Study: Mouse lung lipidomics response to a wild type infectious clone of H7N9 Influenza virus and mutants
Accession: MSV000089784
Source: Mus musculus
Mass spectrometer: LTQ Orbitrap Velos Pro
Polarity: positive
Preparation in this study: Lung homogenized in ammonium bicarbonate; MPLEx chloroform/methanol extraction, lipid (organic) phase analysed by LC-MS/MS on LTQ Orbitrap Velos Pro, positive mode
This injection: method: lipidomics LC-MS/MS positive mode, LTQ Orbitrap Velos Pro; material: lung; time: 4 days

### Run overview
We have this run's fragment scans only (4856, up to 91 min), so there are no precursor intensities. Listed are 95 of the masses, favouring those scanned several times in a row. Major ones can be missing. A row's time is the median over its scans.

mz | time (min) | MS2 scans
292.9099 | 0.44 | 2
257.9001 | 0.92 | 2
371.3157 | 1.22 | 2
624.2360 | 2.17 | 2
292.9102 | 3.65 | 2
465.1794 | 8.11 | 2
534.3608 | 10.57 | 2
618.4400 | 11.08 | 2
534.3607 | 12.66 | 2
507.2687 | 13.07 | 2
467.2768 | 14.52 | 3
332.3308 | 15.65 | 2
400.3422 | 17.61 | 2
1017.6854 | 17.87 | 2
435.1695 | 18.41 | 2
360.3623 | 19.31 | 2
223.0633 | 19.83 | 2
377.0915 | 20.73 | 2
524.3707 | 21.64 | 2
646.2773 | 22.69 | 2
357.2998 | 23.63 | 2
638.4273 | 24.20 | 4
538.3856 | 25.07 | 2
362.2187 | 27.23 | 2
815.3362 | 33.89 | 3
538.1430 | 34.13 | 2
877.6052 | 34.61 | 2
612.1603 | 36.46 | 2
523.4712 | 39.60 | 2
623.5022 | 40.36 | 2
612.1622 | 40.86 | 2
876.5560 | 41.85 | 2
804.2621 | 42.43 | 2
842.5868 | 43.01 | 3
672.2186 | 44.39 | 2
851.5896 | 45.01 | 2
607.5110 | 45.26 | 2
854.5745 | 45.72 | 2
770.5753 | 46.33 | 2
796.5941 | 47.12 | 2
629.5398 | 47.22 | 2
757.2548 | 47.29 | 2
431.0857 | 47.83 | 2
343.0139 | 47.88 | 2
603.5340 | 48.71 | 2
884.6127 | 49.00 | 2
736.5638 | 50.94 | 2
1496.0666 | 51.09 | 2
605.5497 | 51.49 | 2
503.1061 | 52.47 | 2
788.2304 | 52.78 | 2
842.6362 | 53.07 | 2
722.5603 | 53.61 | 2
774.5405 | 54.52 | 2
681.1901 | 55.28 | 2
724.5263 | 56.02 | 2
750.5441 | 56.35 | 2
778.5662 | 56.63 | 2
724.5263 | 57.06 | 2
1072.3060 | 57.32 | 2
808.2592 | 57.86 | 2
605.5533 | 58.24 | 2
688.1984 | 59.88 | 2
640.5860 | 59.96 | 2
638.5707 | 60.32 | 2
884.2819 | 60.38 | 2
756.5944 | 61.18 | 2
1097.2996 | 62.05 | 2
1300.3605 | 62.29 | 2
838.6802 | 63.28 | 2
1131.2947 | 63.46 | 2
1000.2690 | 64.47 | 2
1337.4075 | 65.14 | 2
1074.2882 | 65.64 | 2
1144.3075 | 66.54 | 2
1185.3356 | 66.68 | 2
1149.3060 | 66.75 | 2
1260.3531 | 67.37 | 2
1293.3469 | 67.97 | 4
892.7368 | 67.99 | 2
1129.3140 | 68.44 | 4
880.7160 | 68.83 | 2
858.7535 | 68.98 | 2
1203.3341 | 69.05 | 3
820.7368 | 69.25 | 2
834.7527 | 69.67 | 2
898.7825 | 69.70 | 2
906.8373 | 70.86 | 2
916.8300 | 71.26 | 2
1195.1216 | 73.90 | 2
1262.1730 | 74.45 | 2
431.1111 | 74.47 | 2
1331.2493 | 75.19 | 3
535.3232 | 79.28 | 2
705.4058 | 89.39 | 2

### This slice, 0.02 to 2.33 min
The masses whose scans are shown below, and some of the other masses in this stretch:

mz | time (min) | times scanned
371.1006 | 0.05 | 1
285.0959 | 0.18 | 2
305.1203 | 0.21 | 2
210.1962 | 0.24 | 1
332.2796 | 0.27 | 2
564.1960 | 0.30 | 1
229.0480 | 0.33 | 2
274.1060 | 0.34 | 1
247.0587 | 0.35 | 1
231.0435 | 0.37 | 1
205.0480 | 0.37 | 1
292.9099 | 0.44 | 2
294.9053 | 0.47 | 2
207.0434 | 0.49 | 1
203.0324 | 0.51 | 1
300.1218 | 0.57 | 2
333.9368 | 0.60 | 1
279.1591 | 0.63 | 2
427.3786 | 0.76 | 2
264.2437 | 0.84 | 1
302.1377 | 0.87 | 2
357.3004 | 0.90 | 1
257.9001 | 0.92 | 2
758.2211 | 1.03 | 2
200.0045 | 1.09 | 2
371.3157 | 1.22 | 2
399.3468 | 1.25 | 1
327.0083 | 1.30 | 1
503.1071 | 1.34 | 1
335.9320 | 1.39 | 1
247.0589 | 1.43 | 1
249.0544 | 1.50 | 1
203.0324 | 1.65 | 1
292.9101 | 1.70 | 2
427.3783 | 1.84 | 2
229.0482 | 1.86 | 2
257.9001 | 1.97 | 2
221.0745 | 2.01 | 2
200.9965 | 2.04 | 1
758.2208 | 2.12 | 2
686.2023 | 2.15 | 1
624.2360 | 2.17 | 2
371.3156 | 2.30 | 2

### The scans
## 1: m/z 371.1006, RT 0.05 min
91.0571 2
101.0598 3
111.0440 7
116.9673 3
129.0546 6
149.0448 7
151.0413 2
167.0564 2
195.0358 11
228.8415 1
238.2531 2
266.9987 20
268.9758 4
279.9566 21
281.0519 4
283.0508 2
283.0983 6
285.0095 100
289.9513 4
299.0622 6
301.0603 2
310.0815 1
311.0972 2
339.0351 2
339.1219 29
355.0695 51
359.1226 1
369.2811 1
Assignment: Low-mass fragments fit 129.0546 C6H9O3+, 111.0440 C6H7O2+.

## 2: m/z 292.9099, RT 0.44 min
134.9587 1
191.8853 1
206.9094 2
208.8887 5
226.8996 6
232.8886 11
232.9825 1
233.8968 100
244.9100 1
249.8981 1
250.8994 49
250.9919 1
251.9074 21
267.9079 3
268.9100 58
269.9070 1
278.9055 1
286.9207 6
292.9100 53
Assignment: Likely inorganic or metal-containing ion.

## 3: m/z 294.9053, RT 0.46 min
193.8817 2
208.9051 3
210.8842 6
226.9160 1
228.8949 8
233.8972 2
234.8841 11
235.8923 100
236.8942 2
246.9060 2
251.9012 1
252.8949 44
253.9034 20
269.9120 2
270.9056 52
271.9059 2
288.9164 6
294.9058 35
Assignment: Losses from the precursor: C2H2O to 252.8949, C2H4O2 to 234.8841.

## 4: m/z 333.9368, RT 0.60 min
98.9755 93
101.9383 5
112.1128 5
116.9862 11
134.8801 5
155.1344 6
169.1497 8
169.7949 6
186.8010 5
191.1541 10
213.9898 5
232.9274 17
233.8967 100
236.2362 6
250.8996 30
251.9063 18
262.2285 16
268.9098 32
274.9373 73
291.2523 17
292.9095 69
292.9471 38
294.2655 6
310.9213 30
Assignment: Likely inorganic or metal-containing ion.

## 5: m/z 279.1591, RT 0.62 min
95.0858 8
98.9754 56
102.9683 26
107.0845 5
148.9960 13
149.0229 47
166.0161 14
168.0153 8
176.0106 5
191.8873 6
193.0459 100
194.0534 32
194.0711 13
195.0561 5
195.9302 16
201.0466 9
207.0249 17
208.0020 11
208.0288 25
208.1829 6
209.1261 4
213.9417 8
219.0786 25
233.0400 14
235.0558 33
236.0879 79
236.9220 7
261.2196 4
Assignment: Best ion formula, uncertain: C16H23O4+. This scan alone may not settle the call.

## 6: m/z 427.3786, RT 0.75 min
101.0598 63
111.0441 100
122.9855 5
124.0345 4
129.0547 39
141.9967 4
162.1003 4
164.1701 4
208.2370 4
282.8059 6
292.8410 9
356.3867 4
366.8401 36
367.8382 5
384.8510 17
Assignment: Low-mass fragments fit 129.0547 C6H9O3+, 111.0441 C6H7O2+, 101.0598 C5H9O2+. Tentative formulas, best first: C26H51O4+ 0.39.

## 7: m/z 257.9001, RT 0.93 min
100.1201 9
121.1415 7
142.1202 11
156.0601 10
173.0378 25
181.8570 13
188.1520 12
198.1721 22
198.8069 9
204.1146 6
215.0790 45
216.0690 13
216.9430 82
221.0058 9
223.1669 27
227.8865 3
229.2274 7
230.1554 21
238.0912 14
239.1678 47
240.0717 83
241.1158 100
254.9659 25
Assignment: Likely inorganic or metal-containing ion. This scan alone may not settle the call.

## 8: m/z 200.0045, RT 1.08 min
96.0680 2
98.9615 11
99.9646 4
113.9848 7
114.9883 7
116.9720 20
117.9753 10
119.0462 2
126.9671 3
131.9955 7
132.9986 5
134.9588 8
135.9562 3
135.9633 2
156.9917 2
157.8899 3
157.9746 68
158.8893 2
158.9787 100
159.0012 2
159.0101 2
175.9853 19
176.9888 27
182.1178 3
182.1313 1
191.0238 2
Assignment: Likely inorganic or metal-containing ion.

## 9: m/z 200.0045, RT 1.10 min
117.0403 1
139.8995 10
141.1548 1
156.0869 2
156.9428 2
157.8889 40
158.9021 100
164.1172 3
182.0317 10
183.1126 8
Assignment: Likely inorganic or metal-containing ion.

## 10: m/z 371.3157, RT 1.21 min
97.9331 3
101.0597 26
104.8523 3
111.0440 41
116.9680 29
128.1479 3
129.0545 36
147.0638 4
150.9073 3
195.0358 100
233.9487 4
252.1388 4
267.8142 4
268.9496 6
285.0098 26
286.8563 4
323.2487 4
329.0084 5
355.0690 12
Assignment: Ion formula C22H43O4+; adduct and structure open. Much of the strong signal is not assigned to this ion.

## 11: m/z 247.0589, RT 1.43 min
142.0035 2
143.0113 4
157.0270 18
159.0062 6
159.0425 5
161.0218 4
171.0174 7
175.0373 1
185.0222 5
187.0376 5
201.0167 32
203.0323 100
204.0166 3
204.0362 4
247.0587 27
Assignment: Losses from the precursor: C2H6O to 201.0167. Tentative formulas, best first: C7H12N4O4P+ 0.19.

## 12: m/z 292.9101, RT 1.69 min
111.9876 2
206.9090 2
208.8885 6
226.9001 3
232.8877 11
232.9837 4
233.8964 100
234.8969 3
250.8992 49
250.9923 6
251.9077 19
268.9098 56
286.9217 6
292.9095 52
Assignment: Likely inorganic or metal-containing ion.

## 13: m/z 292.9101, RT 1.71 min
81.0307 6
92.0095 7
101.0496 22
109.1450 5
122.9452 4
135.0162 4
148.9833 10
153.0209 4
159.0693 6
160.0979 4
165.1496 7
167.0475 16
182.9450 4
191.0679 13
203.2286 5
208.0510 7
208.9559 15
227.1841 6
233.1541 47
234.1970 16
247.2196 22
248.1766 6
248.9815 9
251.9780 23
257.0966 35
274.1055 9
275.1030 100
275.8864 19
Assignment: Likely inorganic or metal-containing ion. This scan alone may not settle the call.

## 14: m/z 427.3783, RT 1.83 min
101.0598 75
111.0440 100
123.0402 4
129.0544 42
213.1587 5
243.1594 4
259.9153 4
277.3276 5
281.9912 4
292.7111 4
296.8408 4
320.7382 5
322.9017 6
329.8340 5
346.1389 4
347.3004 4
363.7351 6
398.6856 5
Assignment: Tentative formulas, best first: C26H51O4+ 0.55. Top candidate: [M+H]+ of C26H50O4. Assuming C26H51O4+: peaks explained: 243.1594 C13H23O4+, 129.0544 C6H9O3+, 111.0440 C6H7O2+, 101.0598 C5H9O2+.

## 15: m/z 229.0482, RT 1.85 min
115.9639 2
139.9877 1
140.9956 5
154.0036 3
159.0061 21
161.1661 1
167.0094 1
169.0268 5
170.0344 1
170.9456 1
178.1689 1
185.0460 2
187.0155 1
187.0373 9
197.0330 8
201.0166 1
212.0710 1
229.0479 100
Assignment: Reads as nickel adduct ion (NiC8H15N2O2+).

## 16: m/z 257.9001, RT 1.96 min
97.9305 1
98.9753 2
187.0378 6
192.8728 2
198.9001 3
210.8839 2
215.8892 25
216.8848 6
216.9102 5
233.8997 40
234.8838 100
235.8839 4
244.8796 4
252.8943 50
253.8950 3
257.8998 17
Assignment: Likely inorganic or metal-containing ion.

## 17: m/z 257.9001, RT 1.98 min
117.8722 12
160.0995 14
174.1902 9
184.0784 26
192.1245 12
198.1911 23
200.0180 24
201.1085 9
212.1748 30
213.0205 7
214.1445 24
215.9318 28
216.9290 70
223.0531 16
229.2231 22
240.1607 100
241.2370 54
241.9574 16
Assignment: Likely inorganic or metal-containing ion. This scan alone may not settle the call.

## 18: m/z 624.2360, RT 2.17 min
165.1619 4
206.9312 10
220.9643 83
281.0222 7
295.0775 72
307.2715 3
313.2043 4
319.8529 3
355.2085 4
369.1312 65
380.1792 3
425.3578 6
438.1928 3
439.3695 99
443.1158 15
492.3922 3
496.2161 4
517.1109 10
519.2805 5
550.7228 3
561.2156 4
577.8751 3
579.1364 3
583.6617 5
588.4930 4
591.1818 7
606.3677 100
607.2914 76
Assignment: Likely siloxane background ion. This scan alone may not settle the call.

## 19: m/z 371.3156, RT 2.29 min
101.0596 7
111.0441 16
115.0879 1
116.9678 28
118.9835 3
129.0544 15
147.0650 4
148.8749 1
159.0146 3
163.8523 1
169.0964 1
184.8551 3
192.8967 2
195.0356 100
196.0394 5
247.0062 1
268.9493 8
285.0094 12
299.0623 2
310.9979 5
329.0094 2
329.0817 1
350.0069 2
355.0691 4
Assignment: Ion formula C22H43O4+; adduct and structure open. Much of the strong signal is not assigned to this ion.

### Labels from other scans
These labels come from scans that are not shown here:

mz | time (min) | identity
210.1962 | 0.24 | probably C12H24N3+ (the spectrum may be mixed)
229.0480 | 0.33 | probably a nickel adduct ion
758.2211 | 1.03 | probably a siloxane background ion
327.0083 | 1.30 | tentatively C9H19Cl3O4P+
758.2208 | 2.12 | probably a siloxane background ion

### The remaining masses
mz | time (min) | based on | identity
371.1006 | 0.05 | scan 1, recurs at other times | not assigned (perhaps background, or a peak's tail)
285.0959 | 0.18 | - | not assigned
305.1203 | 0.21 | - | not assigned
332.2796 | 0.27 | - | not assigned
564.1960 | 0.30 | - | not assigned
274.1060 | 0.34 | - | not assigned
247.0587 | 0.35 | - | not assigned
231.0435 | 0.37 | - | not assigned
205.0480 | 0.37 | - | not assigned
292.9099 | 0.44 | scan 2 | probably an inorganic or metal-containing ion
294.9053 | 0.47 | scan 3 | not assigned
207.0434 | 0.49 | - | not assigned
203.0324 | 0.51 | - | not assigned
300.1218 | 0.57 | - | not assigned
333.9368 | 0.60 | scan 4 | probably an inorganic or metal-containing ion
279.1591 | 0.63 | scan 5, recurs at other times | tentatively C16H23O4+ (perhaps background, or a peak's tail)
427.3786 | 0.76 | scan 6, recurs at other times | not assigned (perhaps background, or a peak's tail)
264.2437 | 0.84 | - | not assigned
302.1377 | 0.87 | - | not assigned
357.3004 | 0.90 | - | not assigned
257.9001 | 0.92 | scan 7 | probably an inorganic or metal-containing ion
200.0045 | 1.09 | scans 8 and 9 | probably an inorganic or metal-containing ion
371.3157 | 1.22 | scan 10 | probably C22H43O4+ (the spectrum may be mixed)
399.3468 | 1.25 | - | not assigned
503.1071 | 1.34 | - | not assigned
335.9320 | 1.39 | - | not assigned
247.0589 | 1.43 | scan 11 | not assigned
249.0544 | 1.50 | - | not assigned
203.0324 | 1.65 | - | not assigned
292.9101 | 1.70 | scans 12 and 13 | probably an inorganic or metal-containing ion
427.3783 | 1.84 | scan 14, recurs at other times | not assigned (perhaps background, or a peak's tail)
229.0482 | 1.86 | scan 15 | probably a nickel adduct ion
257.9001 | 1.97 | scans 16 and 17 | probably an inorganic or metal-containing ion
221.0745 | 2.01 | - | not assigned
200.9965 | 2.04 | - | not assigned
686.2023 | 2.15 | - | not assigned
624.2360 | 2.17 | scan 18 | probably a siloxane background ion
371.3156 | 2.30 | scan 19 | probably C22H43O4+ (the spectrum may be mixed)